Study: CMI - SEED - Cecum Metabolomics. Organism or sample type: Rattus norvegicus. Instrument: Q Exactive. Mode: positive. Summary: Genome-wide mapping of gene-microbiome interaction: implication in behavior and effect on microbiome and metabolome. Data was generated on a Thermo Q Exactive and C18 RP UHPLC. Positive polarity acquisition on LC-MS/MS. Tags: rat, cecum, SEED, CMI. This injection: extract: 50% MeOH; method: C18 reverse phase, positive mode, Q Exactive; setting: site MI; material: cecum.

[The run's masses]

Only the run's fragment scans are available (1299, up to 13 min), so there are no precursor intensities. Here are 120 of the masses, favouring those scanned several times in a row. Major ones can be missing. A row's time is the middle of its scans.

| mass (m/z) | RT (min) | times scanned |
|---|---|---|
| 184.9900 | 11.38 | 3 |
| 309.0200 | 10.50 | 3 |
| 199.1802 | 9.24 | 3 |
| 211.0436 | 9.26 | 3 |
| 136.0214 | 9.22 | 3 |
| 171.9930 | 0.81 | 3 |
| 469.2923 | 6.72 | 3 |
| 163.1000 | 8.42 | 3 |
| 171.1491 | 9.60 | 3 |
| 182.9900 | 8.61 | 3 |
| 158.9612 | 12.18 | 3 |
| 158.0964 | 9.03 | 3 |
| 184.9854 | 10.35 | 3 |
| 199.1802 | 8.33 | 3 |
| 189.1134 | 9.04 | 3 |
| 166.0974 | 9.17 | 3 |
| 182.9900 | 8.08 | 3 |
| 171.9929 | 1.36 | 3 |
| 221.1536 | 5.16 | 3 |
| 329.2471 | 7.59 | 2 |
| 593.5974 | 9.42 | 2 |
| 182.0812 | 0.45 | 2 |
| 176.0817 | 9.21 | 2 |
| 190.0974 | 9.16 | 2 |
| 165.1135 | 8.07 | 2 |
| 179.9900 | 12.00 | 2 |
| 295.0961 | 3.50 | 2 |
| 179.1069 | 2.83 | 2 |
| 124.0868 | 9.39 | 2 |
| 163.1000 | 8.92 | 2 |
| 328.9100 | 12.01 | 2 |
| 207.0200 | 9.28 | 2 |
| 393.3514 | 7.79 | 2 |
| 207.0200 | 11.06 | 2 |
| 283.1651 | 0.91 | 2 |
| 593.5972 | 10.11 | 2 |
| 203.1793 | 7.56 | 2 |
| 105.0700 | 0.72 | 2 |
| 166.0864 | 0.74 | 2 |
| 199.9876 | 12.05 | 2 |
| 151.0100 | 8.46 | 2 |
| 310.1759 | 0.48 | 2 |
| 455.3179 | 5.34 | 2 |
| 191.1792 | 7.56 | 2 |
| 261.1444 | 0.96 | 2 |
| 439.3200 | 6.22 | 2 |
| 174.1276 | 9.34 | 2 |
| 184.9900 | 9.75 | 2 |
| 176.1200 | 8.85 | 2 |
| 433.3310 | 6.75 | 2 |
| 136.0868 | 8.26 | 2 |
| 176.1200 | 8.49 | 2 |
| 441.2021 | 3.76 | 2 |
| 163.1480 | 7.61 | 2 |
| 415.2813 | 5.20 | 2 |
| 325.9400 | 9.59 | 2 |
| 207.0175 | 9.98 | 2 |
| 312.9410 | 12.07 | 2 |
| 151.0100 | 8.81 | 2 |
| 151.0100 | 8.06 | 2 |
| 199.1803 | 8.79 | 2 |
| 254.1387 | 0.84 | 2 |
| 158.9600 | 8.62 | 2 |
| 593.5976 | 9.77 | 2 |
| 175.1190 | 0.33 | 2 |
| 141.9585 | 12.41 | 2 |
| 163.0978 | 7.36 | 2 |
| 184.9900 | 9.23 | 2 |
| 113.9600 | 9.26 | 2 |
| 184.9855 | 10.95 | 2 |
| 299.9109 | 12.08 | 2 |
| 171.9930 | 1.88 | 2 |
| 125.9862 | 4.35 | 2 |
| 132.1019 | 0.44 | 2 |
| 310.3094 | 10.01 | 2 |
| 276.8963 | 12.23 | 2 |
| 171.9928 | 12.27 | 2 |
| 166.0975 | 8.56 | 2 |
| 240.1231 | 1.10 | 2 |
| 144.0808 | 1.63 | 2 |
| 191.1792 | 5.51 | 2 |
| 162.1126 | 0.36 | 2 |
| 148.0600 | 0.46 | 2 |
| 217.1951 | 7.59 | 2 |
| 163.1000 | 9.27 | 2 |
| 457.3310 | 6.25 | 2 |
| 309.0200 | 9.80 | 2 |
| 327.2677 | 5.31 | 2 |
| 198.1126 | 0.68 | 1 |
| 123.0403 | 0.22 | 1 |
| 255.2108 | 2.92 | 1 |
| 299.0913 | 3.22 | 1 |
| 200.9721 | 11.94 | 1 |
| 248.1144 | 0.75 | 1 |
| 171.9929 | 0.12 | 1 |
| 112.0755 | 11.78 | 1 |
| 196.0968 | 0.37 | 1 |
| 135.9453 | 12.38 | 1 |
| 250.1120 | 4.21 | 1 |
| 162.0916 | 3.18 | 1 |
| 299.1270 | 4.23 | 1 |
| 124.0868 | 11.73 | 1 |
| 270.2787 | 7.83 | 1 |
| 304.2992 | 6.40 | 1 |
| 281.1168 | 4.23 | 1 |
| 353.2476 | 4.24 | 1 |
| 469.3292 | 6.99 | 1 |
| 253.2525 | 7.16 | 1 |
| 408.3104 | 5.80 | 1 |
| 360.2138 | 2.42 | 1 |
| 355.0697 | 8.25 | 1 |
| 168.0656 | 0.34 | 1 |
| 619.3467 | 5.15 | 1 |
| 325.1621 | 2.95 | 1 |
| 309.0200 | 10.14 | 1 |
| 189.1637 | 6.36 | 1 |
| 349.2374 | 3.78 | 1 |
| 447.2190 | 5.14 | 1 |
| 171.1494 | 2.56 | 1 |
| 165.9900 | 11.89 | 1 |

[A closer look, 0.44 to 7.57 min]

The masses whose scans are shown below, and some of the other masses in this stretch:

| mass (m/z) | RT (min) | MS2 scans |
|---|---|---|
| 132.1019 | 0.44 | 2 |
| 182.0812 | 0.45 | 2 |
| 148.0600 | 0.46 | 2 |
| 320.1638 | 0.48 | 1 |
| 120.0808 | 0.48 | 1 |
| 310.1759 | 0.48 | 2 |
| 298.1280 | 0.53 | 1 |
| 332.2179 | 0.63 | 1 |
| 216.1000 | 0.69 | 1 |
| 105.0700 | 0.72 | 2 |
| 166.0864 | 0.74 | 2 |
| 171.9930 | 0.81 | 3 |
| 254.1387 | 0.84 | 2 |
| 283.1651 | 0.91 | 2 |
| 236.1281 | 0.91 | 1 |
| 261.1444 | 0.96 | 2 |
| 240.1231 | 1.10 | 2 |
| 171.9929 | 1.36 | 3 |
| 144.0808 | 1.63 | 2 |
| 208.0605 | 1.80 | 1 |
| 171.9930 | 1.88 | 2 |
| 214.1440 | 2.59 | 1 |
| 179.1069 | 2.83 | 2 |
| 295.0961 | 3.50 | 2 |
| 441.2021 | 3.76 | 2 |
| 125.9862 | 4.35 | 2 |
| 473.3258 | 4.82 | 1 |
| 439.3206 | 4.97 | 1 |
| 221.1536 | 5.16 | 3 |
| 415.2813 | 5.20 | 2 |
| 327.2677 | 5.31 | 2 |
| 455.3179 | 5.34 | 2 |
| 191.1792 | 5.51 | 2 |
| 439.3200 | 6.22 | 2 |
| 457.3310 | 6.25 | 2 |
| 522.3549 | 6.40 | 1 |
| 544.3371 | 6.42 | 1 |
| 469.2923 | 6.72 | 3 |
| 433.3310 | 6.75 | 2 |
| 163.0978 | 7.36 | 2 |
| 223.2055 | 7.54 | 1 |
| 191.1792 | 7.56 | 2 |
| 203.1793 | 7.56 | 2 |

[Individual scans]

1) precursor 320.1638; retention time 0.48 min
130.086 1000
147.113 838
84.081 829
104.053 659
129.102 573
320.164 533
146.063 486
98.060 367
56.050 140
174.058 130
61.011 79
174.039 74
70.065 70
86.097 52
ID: C13H26N3O4S+; most likely C13H25N3O4S as [M+H]+. No structure assigned. Estimated probability 1.00. Class: Carboxylic acids and derivatives.
Structure candidates for C13H25N3O4S [M+H]+, most likely first:
- CSCCC(NC(C)=O)C(=O)NC(CCCCN)C(=O)O (in silico), p=0.22
- not listed, p=0.78
Fragment ions:
- 320.164: precursor
- 174.058: C7H12NO2S+
- 147.113: C6H15N2O2+
- 146.063: C6H12NOS+
- 130.086: C6H12NO2+
- 129.102: C6H13N2O+
- 104.053: C4H10NS+
- 98.060: C5H8NO+
- 86.097: C5H12N+
- 84.081: C5H10N+
- 70.065: C4H8N+
- 61.011: C2H5S+
- 56.050: C3H6N+

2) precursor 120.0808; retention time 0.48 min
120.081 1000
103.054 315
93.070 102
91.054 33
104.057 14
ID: Ion formula C8H10N+; adduct and structure open. Estimated probability 1.00.
Fragment ions:
- 120.081: precursor
- 103.054: C8H7+ (loss of NH3)
- 93.070: C7H9+ (loss of HCN)
- 91.054: C7H7+ (loss of CH3N)

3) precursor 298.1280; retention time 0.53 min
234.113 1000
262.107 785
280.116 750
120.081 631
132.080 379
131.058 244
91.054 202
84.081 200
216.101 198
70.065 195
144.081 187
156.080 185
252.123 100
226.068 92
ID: C14H20NO6+; most likely C14H19NO6 as [M+H]+. No structure assigned. Estimated probability 0.94. Class: Carboxylic acids and derivatives.
Structure candidates for C14H19NO6 [M+H]+, most likely first:
- O=C(O)C(Cc1ccccc1)NCC1(O)OCC(O)C1O, p=0.24
- O=C(O)C(Cc1ccccc1)NCC(=O)C(O)C(O)CO, p=0.19
- not listed, p=0.57
Fragment ions:
- 262.107: C14H16NO4+ (loss of 2 H2O)
- 252.123: C13H18NO4+ (loss of CH2O2)
- 234.113: C13H16NO3+ (loss of CH2O2 + H2O)
- 216.101: C13H14NO2+
- 156.080: C11H10N+
- 144.081: C10H10N+
- 132.080: C9H10N+
- 120.081: C8H10N+
- 91.054: C7H7+
- 84.081: C5H10N+
- 70.065: C4H8N+

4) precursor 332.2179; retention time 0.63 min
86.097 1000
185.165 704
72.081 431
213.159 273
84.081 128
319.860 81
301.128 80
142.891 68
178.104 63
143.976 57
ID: C15H30N3O5+; most likely C15H29N3O5 as [M+H]+. No structure assigned. Estimated probability 0.96.
Structure candidates for C15H29N3O5 [M+H]+, most likely first:
- Leu-Val-Thr, CC(C)CC(N)C(=O)NC(C(=O)NC(C(=O)O)C(C)O)C(C)C, p=0.09
- Ile-Val-Thr, CCC(C)C(N)C(=O)NC(C(=O)NC(C(=O)O)C(C)O)C(C)C, p=0.03
- not listed, p=0.88
Fragment ions:
- 213.159: C11H21N2O2+
- 185.165: C10H21N2O+
- 86.097: C5H12N+
- 84.081: C5H10N+
- 72.081: C4H10N+

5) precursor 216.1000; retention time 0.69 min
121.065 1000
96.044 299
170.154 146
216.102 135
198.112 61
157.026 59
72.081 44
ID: Ion formula C11H15NNaO2+; adduct and structure open. Another ion of the same compound would help confirm this. Estimated probability 0.92.
Fragment ions:
- 216.102: precursor
- 157.026: C8H6NaO2+ (loss of C3H9N)
- 121.065: C8H9O+ (loss of C3H6NNaO)
- 96.044: C5H6NO+
- 72.081: C4H10N+

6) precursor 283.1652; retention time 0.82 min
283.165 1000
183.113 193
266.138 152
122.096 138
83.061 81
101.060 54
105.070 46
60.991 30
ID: Ion formula probably C14H23N2O4+. Estimated probability 0.79.
Fragment ions:
- 283.165: precursor
- 266.138: C14H20NO4+ (loss of NH3)
- 183.113: C9H15N2O2+
- 122.096: C8H12N+
- 105.070: C8H9+
- 101.060: C5H9O2+
- 83.061: C4H7N2+

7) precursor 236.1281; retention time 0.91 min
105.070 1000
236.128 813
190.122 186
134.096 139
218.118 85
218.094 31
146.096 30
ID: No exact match. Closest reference: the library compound, CC(O)C(NCCc1ccccc1)C(=O)O ([M+H]+ 224.1281), shifted by +12.0000 (+C). Ion C13H18NO3+, neutral C13H17NO3. The scaffold is a hypothesis.
Fragment ions:
- 236.128: precursor
- 218.118: C13H16NO2+ (loss of H2O)
- 190.122: C12H16NO+ (loss of CH2O2)
- 146.096: C10H12N+ (loss of C3H6O3)
- 105.070: C8H9+

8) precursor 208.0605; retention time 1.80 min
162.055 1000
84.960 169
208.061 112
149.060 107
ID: C10H10NO4+; most likely C10H9NO4 as [M+H]+. No structure assigned. Estimated probability 0.92.
Fragment ions:
- 208.061: precursor
- 162.055: C9H8NO2+ (loss of CH2O2)
- 149.060: C9H9O2+ (loss of CHNO2)

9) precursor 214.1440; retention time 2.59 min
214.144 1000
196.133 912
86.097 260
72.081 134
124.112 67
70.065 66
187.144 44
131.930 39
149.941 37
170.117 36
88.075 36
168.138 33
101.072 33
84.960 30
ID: Ion formula C11H20NO3+; adduct and structure open. Estimated probability 0.99.
Fragment ions:
- 214.144: precursor
- 196.133: C11H18NO2+ (loss of H2O)
- 124.112: C8H14N+ (loss of C3H6O3)
- 86.097: C5H12N+
- 72.081: C4H10N+
- 70.065: C4H8N+

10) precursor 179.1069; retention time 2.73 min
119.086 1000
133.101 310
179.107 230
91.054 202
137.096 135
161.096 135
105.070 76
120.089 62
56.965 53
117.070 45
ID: Ion formula C11H15O2+; adduct and structure open. Estimated probability 1.00.
Fragment ions:
- 179.107: precursor
- 161.096: C11H13O+ (loss of H2O)
- 137.096: C9H13O+ (loss of C2H2O)
- 133.101: C10H13+ (loss of CH2O2)
- 119.086: C9H11+ (loss of C2H4O2)
- 117.070: C9H9+ (loss of C2H6O2)
- 105.070: C8H9+ (loss of C3H6O2)
- 91.054: C7H7+ (loss of C4H8O2)

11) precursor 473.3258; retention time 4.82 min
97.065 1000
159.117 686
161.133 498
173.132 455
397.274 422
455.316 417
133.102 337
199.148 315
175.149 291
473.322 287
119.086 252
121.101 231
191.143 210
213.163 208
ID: Ion formula C29H45O5+; adduct and structure open. Estimated probability 1.00.
Fragment ions:
- 473.322: precursor
- 455.316: C29H43O4+ (loss of H2O)
- 397.274: C26H37O3+ (loss of C3H8O2)
- 213.163: C16H21+
- 199.148: C15H19+
- 191.143: C13H19O+
- 175.149: C13H19+
- 173.132: C13H17+
- 161.133: C12H17+
- 159.117: C12H15+
- 133.102: C10H13+
- 121.101: C9H13+
- 119.086: C9H11+
- 97.065: C6H9O+

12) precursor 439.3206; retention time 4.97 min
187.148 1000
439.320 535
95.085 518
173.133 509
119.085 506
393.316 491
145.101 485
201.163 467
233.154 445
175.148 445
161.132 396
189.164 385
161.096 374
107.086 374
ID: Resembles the [M+H-H2O]+ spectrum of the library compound (CC(=CCCC(C)C1CCC2(C)C3=CCC4C(C)(C)C(=O)CCC4(C)C3CCC12C)C(=O)O, m/z 437.3414); the precursor differs by +O -CH2. Ion formula C29H43O3+. The formula is firmer than the structure.
Fragment ions:
- 439.320: precursor
- 201.163: C15H21+
- 189.164: C14H21+
- 187.148: C14H19+
- 175.148: C13H19+
- 173.133: C13H17+
- 161.132: C12H17+
- 161.096: C11H13O+
- 145.101: C11H13+
- 119.085: C9H11+
- 107.086: C8H11+
- 95.085: C7H11+

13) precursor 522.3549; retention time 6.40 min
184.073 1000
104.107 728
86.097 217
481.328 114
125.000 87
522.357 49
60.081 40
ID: LPC 18:1, C26H52NO7P, [M+H]+; lysophosphatidylcholine by its class-specific fragments. The chain is known only by its carbons and double bonds.
Fragment ions:
- 522.357: precursor
- 481.328: C24H50O7P+ (loss of C2H3N)
- 184.073: C5H15NO4P+
- 125.000: C2H6O4P+
- 104.107: C5H14NO+
- 86.097: C5H12N+
- 60.081: C3H10N+

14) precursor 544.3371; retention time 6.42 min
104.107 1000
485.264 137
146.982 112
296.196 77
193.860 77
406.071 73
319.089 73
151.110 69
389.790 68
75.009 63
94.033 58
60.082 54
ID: Appears at about the same time as scan 13, and the two masses fit one molecule, C26H52NO7P, as [M+H]+ there and [M+Na]+ here. Lipid LPC 18:1 (C26H52NO7P, [M+Na]+); chains and positions are not fixed. Another ion of the same compound would help confirm this. Estimated probability 0.91.
Fragment ions:
- 485.264: C23H43NaO7P+ (loss of C3H9N)
- 146.982: C2H5NaO4P+
- 104.107: C5H14NO+
- 60.082: C3H10N+

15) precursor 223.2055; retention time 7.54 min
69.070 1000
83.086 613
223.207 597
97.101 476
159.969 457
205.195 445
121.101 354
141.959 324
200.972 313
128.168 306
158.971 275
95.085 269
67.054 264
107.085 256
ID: Ion formula C15H27O+; adduct and structure open. Estimated probability 1.00.
Structure candidates for C15H26O [M+H]+, most likely first:
- Bisabolol, CC(C)=CCCC(C)(O)C1CC=C(C)CC1, p=0.14
- not listed, p=0.86
Fragment ions:
- 223.207: precursor
- 205.195: C15H25+ (loss of H2O)
- 121.101: C9H13+
- 107.085: C8H11+
- 97.101: C7H13+
- 95.085: C7H11+
- 83.086: C6H11+
- 69.070: C5H9+
- 67.054: C5H7+

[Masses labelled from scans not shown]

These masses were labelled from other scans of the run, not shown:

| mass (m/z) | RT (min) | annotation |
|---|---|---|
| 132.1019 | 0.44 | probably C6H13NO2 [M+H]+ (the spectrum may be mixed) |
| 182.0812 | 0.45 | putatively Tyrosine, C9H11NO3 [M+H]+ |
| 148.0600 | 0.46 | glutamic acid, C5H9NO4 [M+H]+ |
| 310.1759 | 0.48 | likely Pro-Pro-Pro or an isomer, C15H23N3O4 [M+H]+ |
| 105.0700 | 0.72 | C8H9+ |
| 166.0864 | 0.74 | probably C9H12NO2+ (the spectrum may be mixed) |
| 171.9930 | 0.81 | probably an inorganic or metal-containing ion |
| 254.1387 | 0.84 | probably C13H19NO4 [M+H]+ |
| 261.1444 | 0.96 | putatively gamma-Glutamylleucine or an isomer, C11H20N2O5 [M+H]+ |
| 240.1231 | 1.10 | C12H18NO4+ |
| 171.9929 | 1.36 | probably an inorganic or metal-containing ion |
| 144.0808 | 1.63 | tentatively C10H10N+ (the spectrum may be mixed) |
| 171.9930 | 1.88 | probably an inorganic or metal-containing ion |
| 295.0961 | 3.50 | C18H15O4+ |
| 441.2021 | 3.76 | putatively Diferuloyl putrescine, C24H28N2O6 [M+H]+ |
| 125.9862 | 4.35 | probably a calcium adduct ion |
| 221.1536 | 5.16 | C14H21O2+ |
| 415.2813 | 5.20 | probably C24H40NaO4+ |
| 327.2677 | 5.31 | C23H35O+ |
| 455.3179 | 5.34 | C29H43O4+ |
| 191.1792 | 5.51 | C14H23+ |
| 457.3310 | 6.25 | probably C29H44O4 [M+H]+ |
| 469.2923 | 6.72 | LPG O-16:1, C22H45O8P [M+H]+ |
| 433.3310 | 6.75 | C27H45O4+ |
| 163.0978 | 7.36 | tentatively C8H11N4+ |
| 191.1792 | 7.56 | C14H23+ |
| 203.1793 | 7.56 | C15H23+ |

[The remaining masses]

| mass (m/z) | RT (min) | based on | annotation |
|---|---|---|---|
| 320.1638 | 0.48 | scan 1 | probably C13H25N3O4S [M+H]+ |
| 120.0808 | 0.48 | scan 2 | C8H10N+ |
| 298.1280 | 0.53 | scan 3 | probably C14H19NO6 [M+H]+ |
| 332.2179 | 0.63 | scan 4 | probably C15H29N3O5 [M+H]+ |
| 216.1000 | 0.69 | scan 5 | probably C11H15NNaO2+ |
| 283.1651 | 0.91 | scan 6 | tentatively C14H23N2O4+ |
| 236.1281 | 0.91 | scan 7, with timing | probably [M+H-H2O]+ of the molecule that gives 254.1387 (C13H19NO4) |
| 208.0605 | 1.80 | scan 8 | probably C10H9NO4 [M+H]+ |
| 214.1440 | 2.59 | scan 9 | C11H20NO3+ |
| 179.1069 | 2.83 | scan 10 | C11H15O2+ |
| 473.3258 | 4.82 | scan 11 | C29H45O5+ |
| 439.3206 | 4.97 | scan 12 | C29H43O3+ |
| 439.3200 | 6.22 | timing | probably [M+H-H2O]+ of the molecule that gives 457.3310 (C29H44O4) |
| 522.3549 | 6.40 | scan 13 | LPC 18:1, C26H52NO7P [M+H]+ |
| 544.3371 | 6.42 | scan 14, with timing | probably [M+Na]+ of the molecule that gives 522.3549 (LPC 18:1) |
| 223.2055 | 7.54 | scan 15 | C15H27O+ |

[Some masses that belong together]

- At 0.84 min, 2 masses probably come from one molecule, C13H19NO4: 254.1387 [M+H]+ and 236.1281 [M+H-H2O]+.
- At 6.25 min, 2 masses probably come from one molecule, C29H44O4: 457.3310 [M+H]+ and 439.3200 [M+H-H2O]+.
- At 6.40 min, 2 masses probably come from one molecule, LPC 18:1 (C26H52NO7P): 522.3549 [M+H]+ and 544.3371 [M+Na]+.